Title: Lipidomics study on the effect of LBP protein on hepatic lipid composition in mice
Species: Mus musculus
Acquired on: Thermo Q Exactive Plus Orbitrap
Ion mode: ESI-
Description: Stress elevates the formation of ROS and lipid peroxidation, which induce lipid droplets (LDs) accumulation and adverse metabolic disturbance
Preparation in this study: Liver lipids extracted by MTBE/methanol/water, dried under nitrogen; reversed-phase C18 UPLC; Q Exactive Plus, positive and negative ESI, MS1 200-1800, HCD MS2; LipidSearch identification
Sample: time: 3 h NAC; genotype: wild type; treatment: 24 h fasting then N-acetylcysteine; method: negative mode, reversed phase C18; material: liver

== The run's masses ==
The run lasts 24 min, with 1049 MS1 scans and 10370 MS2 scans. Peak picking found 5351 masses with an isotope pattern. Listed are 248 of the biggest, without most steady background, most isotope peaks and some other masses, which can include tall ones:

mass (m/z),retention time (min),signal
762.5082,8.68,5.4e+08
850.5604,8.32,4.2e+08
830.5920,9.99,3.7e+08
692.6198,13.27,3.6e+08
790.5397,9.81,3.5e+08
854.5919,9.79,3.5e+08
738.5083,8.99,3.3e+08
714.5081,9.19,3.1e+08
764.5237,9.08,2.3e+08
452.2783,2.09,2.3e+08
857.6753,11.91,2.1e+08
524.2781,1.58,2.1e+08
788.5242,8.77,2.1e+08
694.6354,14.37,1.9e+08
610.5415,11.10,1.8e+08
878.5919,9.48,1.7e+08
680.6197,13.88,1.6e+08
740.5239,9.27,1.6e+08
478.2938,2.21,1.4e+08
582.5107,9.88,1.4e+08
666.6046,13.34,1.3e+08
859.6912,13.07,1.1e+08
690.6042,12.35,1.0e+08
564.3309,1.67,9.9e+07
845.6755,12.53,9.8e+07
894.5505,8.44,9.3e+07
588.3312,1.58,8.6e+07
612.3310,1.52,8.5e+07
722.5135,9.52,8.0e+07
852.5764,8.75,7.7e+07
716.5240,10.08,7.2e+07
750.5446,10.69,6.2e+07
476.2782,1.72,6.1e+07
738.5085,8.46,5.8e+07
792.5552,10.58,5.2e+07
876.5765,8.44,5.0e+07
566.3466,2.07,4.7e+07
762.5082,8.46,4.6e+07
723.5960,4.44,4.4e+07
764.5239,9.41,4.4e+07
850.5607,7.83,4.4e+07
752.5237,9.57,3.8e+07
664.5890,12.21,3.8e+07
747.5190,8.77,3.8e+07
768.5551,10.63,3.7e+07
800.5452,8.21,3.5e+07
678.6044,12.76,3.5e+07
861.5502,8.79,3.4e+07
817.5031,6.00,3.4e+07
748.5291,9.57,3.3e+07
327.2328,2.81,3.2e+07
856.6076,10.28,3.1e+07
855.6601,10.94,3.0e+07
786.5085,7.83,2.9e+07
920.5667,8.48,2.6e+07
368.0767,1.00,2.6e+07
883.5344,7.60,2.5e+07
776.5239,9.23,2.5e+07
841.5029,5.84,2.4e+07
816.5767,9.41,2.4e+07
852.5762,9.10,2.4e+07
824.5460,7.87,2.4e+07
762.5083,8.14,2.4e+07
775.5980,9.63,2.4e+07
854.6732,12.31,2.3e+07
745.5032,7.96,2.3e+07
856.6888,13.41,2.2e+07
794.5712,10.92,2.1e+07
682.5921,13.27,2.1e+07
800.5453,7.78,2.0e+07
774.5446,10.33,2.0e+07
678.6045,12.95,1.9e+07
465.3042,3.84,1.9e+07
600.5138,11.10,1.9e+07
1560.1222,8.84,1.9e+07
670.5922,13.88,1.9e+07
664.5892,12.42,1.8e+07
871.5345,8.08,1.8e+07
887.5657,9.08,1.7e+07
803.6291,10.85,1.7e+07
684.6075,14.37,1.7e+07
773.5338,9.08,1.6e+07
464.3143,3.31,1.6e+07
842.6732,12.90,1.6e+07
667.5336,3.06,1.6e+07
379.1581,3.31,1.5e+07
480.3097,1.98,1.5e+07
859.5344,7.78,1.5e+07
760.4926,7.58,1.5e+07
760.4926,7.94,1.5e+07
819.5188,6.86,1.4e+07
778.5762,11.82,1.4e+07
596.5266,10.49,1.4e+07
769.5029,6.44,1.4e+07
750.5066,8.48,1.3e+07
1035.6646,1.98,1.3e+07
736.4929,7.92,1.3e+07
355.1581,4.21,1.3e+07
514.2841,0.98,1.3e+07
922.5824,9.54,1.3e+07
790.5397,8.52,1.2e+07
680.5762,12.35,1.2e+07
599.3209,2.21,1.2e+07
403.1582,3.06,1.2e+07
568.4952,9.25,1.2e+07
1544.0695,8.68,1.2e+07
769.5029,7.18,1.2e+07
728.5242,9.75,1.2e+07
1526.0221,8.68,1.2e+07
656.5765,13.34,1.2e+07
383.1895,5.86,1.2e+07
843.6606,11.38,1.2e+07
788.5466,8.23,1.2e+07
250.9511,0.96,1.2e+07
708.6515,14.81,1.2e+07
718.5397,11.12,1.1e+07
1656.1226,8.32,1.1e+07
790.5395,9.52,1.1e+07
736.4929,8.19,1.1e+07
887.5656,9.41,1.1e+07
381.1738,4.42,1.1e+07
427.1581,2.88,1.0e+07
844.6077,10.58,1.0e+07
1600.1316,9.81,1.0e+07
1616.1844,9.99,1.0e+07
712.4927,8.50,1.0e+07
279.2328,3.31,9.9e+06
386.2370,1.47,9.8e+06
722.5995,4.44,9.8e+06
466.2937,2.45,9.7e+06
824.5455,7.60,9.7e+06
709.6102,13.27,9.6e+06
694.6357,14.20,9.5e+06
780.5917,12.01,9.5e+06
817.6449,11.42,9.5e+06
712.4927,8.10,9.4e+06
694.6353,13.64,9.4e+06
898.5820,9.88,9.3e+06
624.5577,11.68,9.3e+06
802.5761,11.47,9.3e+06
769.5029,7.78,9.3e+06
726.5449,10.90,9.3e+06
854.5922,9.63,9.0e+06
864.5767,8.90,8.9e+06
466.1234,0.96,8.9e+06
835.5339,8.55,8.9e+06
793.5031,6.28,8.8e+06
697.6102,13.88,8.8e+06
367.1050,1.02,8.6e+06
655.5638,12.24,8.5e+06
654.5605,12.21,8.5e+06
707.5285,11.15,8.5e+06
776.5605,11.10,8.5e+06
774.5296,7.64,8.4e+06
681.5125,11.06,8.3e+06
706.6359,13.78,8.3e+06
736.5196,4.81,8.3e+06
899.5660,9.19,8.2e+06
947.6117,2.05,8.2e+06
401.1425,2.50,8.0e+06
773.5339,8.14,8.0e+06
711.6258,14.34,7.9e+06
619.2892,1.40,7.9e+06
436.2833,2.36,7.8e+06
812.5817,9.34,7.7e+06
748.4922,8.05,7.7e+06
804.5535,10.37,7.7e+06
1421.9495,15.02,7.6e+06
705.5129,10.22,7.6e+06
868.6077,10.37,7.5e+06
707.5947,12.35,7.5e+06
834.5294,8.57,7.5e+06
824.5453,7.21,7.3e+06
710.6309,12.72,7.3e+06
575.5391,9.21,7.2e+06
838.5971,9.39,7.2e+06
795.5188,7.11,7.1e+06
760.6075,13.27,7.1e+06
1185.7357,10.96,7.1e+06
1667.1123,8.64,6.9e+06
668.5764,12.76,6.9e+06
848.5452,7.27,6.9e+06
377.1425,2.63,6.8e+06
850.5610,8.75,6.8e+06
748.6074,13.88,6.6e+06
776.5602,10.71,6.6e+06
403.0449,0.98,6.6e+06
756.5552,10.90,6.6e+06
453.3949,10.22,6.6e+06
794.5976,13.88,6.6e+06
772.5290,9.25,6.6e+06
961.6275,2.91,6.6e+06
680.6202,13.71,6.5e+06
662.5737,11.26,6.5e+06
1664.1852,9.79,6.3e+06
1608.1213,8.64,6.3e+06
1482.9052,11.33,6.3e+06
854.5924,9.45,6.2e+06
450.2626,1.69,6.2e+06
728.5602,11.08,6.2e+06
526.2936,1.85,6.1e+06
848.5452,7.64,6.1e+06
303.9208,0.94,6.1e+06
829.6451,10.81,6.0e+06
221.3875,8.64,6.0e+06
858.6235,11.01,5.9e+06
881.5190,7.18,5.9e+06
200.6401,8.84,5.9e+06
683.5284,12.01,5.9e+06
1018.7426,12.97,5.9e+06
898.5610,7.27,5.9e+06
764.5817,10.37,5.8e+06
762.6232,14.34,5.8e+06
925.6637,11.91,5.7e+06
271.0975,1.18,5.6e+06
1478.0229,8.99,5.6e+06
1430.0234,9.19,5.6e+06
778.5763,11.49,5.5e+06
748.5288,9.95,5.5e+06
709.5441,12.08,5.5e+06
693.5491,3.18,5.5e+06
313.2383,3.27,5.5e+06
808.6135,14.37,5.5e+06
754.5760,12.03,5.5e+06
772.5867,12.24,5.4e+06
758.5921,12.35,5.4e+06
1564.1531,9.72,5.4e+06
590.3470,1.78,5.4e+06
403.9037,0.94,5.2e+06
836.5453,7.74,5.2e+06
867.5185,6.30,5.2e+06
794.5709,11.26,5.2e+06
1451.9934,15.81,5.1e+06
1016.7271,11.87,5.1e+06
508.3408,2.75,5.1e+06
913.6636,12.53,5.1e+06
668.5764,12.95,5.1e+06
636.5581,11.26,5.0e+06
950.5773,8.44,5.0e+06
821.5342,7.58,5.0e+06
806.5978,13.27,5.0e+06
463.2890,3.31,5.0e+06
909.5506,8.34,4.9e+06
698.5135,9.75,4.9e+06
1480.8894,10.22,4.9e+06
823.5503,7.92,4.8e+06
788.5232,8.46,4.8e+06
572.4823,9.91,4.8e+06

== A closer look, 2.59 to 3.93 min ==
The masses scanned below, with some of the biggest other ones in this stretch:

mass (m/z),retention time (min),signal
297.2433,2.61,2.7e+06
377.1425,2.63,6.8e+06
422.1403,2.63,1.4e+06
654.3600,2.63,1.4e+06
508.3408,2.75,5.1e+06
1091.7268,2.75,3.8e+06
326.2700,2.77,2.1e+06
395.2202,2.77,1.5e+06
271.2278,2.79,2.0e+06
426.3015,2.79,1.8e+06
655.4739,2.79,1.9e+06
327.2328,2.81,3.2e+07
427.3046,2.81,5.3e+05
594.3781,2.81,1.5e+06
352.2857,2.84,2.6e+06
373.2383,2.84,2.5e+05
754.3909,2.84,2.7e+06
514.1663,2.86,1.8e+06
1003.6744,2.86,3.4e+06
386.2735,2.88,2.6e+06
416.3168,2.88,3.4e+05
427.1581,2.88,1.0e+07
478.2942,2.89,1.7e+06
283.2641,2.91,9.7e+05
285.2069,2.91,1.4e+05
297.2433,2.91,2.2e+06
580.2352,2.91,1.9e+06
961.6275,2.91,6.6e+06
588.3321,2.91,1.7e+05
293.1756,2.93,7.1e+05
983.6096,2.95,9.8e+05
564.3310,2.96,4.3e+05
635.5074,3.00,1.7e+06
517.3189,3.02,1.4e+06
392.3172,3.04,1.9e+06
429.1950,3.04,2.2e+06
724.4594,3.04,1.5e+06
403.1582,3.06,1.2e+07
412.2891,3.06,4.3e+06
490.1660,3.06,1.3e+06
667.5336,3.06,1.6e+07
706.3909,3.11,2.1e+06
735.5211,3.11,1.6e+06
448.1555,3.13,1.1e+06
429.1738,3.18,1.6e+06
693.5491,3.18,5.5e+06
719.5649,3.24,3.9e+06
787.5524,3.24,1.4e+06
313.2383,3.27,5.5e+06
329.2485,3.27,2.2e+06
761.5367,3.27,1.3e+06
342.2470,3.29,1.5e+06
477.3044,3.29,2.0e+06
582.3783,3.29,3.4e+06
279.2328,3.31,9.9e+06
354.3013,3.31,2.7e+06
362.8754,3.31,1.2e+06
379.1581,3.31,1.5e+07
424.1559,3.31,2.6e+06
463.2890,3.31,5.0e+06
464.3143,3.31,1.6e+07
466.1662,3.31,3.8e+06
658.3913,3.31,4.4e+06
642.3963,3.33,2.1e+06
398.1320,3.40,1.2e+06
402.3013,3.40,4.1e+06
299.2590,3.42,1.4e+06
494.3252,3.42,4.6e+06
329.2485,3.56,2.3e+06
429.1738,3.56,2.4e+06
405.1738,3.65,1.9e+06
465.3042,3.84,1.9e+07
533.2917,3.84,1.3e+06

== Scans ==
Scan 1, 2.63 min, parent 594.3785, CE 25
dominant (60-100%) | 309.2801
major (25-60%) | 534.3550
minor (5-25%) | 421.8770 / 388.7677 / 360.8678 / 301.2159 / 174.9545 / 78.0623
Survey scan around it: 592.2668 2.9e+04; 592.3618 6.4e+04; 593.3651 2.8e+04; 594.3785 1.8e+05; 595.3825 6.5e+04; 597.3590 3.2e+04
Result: Level 3: LPC 20:1 | C28H56NO7P | [M+HCOO]-.
Assigned peaks: 309.2801 = C20H37O2- | 534.3550 = C27H53NO7P- loss of C2H4O2

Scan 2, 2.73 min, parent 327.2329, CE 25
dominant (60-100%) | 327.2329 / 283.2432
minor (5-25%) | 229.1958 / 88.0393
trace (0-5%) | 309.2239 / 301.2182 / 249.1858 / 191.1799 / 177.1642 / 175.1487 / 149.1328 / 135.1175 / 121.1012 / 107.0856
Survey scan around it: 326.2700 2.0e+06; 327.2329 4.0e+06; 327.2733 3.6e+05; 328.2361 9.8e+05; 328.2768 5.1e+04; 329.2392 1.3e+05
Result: Ion formula C22H31O2-; adduct and structure open.
Assigned peaks: 229.1958 = C17H25- loss of C5H6O2 | 249.1858 = C16H25O2- loss of C6H6 | 283.2432 = C21H31- loss of CO2 | 327.2329 = precursor

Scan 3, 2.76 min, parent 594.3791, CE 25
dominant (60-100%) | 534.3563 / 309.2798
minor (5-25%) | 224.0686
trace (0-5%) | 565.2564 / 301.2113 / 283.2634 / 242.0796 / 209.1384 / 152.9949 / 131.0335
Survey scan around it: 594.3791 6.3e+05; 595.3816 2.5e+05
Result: lysophosphatidylcholine; LPC 20:1; C28H56NO7P; [M+HCOO]-. Double-bond position and branching are not determined.
Assigned peaks: 224.0686 = C7H15NO5P- | 309.2798 = C20H37O2- | 534.3563 = C27H53NO7P- loss of C2H4O2

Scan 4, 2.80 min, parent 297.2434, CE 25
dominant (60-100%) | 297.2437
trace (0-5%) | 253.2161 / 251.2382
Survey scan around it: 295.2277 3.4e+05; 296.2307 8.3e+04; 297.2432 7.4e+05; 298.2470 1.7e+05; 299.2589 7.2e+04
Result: Ion formula C18H33O3-; adduct and structure open. Possibly formed in the source.
Assigned peaks: 251.2382 = C17H31O- loss of CH2O2 | 297.2437 = precursor

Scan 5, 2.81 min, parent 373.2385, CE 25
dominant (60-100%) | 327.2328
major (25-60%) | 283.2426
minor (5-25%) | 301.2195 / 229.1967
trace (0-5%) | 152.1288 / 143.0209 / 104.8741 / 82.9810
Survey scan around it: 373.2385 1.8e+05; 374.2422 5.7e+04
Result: Ion formula C23H33O4-; adduct and structure open.
Assigned peaks: 229.1967 = C17H25- | 283.2426 = C21H31- loss of C2H2O4 | 327.2328 = C22H31O2- loss of CH2O2

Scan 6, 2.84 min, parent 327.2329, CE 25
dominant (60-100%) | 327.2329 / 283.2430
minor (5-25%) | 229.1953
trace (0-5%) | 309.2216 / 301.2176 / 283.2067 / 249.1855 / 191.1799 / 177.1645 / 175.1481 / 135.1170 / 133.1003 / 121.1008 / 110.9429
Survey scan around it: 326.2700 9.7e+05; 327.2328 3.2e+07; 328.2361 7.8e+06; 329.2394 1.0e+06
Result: Ion formula C22H31O2-; adduct and structure open. Likely class: Fatty Acyls.
Assigned peaks: 177.1645 = C13H21- | 229.1953 = C17H25- loss of C5H6O2 | 249.1855 = C16H25O2- loss of C6H6 | 283.2067 = C20H27O- loss of C2H4O | 283.2430 = C21H31- loss of CO2 | 327.2329 = precursor

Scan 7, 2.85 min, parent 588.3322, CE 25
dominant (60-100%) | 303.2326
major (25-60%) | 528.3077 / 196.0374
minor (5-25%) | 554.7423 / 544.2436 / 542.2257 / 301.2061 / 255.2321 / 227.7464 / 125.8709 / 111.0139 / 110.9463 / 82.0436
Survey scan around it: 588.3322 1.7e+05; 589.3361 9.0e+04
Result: Lipid: LPC 20:4 (C28H50NO7P, [M+HCOO]-).
Assigned peaks: 196.0374 = C5H11NO5P- | 255.2321 = C16H31O2- | 303.2326 = C20H31O2- | 528.3077 = C27H47NO7P- loss of C2H4O2

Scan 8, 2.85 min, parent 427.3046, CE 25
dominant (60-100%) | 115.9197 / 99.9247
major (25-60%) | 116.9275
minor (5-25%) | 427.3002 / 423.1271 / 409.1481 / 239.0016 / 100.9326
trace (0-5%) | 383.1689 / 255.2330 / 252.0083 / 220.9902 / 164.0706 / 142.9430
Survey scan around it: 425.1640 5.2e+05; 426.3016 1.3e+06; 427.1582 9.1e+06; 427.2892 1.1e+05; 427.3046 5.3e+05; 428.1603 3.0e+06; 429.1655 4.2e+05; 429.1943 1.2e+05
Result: Ion formula probably C27H40NO3-. The selected precursor is its M+1 isotope peak. The spectrum may be mixed.

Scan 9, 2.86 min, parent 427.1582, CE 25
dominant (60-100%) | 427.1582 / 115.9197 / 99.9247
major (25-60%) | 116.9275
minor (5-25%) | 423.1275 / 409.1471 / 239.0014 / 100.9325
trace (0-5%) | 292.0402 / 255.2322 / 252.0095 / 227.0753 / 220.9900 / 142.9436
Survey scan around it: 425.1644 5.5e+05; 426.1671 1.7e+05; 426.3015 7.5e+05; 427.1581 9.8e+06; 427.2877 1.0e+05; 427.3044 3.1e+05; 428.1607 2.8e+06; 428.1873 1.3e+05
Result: Likely iron adduct ion: FeC15H35N2O6S-.

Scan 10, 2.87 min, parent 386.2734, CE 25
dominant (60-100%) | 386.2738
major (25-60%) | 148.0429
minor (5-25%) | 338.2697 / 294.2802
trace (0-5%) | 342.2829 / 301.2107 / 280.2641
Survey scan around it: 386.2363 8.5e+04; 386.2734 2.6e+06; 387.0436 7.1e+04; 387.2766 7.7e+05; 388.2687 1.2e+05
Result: Met-C16:0, CCCCCCCCCCCCCCCC(=O)NC(CCSC)C(=O)O or a close isomer (C21H41NO3S, [M-H]-).
Assigned peaks: 148.0429 = C5H10NO2S- | 280.2641 = C18H34NO- | 294.2802 = C19H36NO- loss of C2H4O2S | 338.2697 = C20H36NO3- loss of CH4S | 342.2829 = C20H40NOS- loss of CO2 | 386.2738 = precursor

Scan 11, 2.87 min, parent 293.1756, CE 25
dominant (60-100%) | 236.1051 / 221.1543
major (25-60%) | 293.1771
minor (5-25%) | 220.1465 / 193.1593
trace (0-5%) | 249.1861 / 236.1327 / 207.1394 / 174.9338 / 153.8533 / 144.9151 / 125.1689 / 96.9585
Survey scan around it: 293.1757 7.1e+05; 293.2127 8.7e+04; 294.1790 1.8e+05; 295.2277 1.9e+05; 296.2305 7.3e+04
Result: Ion formula C17H25O4-; adduct and structure open.
Assigned peaks: 193.1593 = C13H21O- | 220.1465 = C14H20O2-• | 221.1543 = C14H21O2- loss of C3H4O2 | 236.1051 = C13H16O4-• | 293.1771 = precursor

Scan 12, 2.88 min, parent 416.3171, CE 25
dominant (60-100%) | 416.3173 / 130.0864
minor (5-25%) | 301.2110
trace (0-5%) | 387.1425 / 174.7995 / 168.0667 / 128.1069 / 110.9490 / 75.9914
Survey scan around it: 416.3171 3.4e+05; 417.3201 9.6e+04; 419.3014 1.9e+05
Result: Ion C26H42NO3-, likely [M-H]- of C26H43NO3; structure open. Likely class: Carboxylic acids and derivatives. This scan alone may not settle the call.
Assigned peaks: 130.0864 = C6H12NO2- | 416.3173 = precursor

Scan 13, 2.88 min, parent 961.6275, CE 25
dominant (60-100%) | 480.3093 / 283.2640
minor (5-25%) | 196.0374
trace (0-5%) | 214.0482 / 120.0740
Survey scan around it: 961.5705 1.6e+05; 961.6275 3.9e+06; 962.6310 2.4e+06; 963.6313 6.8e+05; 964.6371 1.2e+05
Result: Ion formula C46H95N2O14P2-; adduct and structure open. Likely class: Glycerophospholipids.
Assigned peaks: 196.0374 = C5H11NO5P- | 283.2640 = C18H35O2- | 480.3093 = C23H47NO7P-

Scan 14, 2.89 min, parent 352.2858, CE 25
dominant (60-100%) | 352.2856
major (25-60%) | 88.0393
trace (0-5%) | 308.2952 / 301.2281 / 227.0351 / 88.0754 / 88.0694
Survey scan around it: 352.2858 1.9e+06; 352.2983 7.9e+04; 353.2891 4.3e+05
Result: Ion formula probably C21H38NO3-. This scan alone may not settle the call.

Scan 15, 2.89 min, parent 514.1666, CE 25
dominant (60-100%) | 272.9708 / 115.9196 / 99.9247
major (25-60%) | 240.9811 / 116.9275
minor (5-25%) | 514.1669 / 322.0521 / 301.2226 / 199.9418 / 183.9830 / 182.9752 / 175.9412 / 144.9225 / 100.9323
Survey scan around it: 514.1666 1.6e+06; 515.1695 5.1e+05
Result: Likely iron adduct ion: FeC18H38N2O9S-.

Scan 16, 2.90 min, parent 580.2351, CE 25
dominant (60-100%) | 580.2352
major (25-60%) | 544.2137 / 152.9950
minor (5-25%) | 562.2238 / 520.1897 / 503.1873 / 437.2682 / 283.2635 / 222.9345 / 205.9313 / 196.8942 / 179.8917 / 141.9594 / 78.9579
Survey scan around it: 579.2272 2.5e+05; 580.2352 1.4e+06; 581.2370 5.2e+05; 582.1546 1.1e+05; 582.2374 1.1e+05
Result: Losses from the precursor: H2O to 562.2238, 2 H2O to 544.2137. No formula scored well. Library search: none.

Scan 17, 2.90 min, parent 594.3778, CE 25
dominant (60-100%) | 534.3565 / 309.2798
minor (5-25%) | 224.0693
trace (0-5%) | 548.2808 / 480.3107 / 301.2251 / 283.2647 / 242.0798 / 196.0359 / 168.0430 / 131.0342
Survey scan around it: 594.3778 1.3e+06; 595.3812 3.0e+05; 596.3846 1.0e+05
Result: [M+HCOO]- of LPC 20:1, C28H56NO7P (rule-based lipid annotation).
Assigned peaks: 224.0693 = C7H15NO5P- | 309.2798 = C20H37O2- | 534.3565 = C27H53NO7P- loss of C2H4O2

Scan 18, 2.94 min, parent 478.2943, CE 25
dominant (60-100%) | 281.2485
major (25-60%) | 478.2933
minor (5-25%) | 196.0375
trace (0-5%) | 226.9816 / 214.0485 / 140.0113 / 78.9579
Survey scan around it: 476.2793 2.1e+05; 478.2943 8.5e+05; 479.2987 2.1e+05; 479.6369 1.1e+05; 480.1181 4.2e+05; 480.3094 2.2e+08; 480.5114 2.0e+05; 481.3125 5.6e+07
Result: lysophosphatidylethanolamine; LPE 18:1; C23H46NO7P; [M-H]-.
Assigned peaks: 196.0375 = C5H11NO5P- | 281.2485 = C18H33O2- | 478.2933 = precursor

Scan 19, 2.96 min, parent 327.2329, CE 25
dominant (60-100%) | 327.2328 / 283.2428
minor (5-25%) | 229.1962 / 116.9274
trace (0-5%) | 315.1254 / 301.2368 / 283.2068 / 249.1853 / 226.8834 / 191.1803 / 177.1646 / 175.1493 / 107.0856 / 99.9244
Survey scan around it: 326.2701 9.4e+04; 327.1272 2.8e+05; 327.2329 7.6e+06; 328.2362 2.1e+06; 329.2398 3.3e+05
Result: [M-H]- of FA 22:6, C22H32O2.
Assigned peaks: 177.1646 = C13H21- | 229.1962 = C17H25- loss of C5H6O2 | 249.1853 = C16H25O2- loss of C6H6 | 283.2068 = C20H27O- loss of C2H4O | 283.2428 = C21H31- loss of CO2 | 327.2328 = precursor

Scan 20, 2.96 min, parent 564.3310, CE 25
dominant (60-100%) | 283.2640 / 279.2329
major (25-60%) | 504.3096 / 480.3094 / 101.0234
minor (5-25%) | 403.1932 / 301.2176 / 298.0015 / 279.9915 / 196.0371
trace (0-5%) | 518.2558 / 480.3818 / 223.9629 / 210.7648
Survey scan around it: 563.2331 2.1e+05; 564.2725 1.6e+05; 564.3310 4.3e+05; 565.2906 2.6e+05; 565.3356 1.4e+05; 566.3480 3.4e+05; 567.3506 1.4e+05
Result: LPC 18:2, C26H50NO7P, [M+HCOO]-; lysophosphatidylcholine by its class-specific fragments.
Assigned peaks: 101.0234 = C4H5O3- | 196.0371 = C5H11NO5P- | 279.2329 = C18H31O2- | 283.2640 = C18H35O2- | 480.3094 = C23H47NO7P- loss of C4H4O2 | 504.3096 = C25H47NO7P- loss of C2H4O2

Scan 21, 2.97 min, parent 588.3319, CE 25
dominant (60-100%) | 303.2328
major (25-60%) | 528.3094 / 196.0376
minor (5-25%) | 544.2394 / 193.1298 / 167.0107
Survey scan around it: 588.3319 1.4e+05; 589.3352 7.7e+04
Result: Lipid: LPC 20:4 (C28H50NO7P, [M+HCOO]-). The chain is known only by its carbons and double bonds.
Assigned peaks: 167.0107 = C4H8O5P- | 196.0376 = C5H11NO5P- | 303.2328 = C20H31O2- | 528.3094 = C27H47NO7P- loss of C2H4O2

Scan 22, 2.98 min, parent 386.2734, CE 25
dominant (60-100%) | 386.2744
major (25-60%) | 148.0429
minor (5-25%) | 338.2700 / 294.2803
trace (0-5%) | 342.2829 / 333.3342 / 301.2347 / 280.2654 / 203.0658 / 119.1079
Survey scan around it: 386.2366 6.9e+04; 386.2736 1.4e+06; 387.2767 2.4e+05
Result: Met-C16:0, CCCCCCCCCCCCCCCC(=O)NC(CCSC)C(=O)O or a close isomer (C21H41NO3S, [M-H]-).
Assigned peaks: 148.0429 = C5H10NO2S- | 280.2654 = C18H34NO- | 294.2803 = C19H36NO- loss of C2H4O2S | 338.2700 = C20H36NO3- loss of CH4S | 342.2829 = C20H40NOS- loss of CO2 | 386.2744 = precursor

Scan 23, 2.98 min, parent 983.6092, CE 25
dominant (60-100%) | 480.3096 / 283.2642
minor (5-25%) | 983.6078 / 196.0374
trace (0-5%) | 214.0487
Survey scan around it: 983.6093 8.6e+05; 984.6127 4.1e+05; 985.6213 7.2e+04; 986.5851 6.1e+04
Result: Ion formula probably C46H94N2NaO14P2-. This ion alone may not settle the call.
Assigned peaks: 283.2642 = C18H35O2- | 983.6078 = precursor

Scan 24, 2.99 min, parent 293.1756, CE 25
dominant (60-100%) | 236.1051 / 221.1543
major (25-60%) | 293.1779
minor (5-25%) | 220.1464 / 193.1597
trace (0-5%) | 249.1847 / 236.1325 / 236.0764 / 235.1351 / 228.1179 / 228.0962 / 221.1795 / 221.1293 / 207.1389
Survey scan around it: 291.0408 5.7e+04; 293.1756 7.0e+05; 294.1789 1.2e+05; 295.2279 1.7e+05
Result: Ion formula C17H25O4-; adduct and structure open.
Assigned peaks: 193.1597 = C13H21O- | 220.1464 = C14H20O2-• | 221.1543 = C14H21O2- loss of C3H4O2 | 236.1051 = C13H16O4-• | 293.1779 = precursor

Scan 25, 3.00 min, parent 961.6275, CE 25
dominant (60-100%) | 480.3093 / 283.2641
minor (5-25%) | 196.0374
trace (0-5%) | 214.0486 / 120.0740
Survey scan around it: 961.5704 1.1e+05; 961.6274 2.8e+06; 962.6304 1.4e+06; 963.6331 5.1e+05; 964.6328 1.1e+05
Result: Ion formula C46H95N2O14P2-; adduct and structure open.
Assigned peaks: 196.0374 = C5H11NO5P- | 283.2641 = C18H35O2- | 480.3093 = C23H47NO7P-

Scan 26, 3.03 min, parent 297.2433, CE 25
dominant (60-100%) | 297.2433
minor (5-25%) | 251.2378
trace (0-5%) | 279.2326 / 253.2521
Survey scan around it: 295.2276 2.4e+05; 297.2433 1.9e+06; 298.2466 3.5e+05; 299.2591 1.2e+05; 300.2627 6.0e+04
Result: Ion formula C18H33O3-; adduct and structure open. Likely class: Fatty Acyls. Possibly formed in the source.
Assigned peaks: 251.2378 = C17H31O- loss of CH2O2 | 279.2326 = C18H31O2- loss of H2O | 297.2433 = precursor

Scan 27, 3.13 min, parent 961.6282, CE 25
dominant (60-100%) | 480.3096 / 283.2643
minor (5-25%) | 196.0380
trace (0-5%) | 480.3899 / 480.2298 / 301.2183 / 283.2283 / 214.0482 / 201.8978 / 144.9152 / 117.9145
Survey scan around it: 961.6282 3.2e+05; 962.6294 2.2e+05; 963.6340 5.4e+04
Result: Ion formula C46H95N2O14P2-; adduct and structure open.
Assigned peaks: 196.0380 = C5H11NO5P- | 283.2643 = C18H35O2- | 480.3096 = C23H47NO7P-

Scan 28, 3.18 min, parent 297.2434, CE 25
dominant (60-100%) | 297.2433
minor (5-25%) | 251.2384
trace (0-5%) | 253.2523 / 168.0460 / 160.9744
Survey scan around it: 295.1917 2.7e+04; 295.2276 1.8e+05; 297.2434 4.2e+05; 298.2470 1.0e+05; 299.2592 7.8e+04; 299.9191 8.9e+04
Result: Ion formula C18H33O3-; adduct and structure open.
Assigned peaks: 251.2384 = C17H31O- loss of CH2O2 | 297.2433 = precursor

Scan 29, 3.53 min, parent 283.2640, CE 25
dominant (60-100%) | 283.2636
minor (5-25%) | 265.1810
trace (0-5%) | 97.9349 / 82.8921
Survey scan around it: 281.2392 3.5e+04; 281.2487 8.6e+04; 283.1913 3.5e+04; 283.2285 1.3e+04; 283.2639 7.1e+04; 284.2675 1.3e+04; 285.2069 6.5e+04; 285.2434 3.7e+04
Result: This mass peaks at the same time as that of scan 13, which has this ion among its fragments, so it may be a piece broken off in the ion source. Without that clue: Ion formula C18H35O2-; adduct and structure open. Possibly formed in the source.

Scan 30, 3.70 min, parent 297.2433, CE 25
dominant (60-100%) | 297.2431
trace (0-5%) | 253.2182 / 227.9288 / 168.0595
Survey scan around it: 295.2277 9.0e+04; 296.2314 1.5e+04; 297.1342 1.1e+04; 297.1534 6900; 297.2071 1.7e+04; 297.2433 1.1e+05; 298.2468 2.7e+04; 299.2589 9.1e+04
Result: Ion formula probably C18H33O3-. This scan alone may not settle the call.

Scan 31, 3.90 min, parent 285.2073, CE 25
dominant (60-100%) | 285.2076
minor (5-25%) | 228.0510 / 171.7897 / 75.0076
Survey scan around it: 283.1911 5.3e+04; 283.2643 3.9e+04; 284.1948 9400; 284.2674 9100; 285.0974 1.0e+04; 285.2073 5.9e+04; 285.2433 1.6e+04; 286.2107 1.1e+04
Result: Ion C16H29O4-, likely [M-H]- of C16H30O4; structure open.

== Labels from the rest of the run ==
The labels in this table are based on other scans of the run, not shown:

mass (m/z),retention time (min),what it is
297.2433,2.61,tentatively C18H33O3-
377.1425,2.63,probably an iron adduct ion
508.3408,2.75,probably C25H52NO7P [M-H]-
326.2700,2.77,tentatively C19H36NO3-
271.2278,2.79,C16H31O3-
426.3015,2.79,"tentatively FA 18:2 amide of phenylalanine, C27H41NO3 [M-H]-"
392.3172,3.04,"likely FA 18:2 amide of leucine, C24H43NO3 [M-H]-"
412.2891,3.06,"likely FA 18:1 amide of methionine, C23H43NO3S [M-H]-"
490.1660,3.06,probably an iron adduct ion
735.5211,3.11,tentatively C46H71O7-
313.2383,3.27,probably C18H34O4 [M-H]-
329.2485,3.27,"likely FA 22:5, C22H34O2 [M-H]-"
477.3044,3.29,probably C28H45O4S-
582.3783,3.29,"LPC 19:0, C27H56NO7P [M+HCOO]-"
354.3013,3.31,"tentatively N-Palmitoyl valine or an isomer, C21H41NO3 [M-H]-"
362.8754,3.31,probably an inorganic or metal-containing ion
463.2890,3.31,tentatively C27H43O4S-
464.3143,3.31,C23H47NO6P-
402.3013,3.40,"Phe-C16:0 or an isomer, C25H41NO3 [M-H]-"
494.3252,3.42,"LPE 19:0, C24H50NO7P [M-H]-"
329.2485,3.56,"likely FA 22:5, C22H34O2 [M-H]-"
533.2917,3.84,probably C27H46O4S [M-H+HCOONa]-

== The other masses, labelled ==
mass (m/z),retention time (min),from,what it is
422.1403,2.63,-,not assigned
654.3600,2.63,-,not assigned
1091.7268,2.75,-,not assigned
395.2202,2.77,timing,probably [M-H+HCOONa]- of the molecule that gives 327.2328 (FA 22:6)
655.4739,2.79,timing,probably [2M-H]- of the molecule that gives 327.2328 (FA 22:6)
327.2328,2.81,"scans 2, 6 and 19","FA 22:6, C22H32O2 [M-H]-"
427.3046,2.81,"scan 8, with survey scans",probably an isotope peak of 426.3015
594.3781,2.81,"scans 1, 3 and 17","LPC 20:1, C28H56NO7P [M+HCOO]-"
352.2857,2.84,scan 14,tentatively C21H38NO3-
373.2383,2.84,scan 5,C23H33O4-
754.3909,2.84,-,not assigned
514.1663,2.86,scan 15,probably an iron adduct ion
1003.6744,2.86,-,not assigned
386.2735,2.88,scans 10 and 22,"Met-C16:0 or an isomer, C21H41NO3S [M-H]-"
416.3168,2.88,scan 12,probably C26H43NO3 [M-H]-
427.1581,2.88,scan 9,probably an iron adduct ion
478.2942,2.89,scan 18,"LPE 18:1, C23H46NO7P [M-H]-"
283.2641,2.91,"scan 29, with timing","C18H35O2-, probably an in-source fragment of the molecule that gives 961.6275 (C46H95N2O14P2-)"
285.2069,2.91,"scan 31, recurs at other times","probably C16H30O4 [M-H]- (perhaps background, or a peak's tail)"
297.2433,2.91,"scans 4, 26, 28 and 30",C18H33O3-
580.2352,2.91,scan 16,not assigned
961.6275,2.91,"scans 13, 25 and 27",C46H95N2O14P2-
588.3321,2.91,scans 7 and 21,"LPC 20:4, C28H50NO7P [M+HCOO]-"
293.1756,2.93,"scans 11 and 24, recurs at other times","C17H25O4- (perhaps background, or a peak's tail)"
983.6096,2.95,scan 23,tentatively C46H94N2NaO14P2-
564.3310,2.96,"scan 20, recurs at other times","LPC 18:2, C26H50NO7P [M+HCOO]- (perhaps background, or a peak's tail)"
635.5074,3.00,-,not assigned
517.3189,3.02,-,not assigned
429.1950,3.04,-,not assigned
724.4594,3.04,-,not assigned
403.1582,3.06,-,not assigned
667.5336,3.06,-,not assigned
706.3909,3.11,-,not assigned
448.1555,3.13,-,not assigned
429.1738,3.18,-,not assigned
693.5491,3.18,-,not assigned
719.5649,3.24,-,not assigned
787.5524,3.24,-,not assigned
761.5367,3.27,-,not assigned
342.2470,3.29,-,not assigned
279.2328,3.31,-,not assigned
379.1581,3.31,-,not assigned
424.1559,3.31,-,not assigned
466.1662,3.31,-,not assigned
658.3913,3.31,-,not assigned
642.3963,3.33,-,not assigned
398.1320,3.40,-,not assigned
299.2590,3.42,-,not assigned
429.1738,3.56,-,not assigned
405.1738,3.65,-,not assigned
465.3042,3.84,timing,probably [M-H]- of the molecule that gives 533.2917 (C27H46O4S)

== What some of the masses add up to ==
- At 2.81 min, 3 masses probably come from one molecule, FA 22:6 (C22H32O2): 327.2328 [M-H]-, 395.2202 [M-H+HCOONa]- and 655.4739 [2M-H]-.
- At 3.84 min, 2 masses probably come from one molecule, C27H46O4S: 533.2917 [M-H+HCOONa]- and 465.3042 [M-H]-.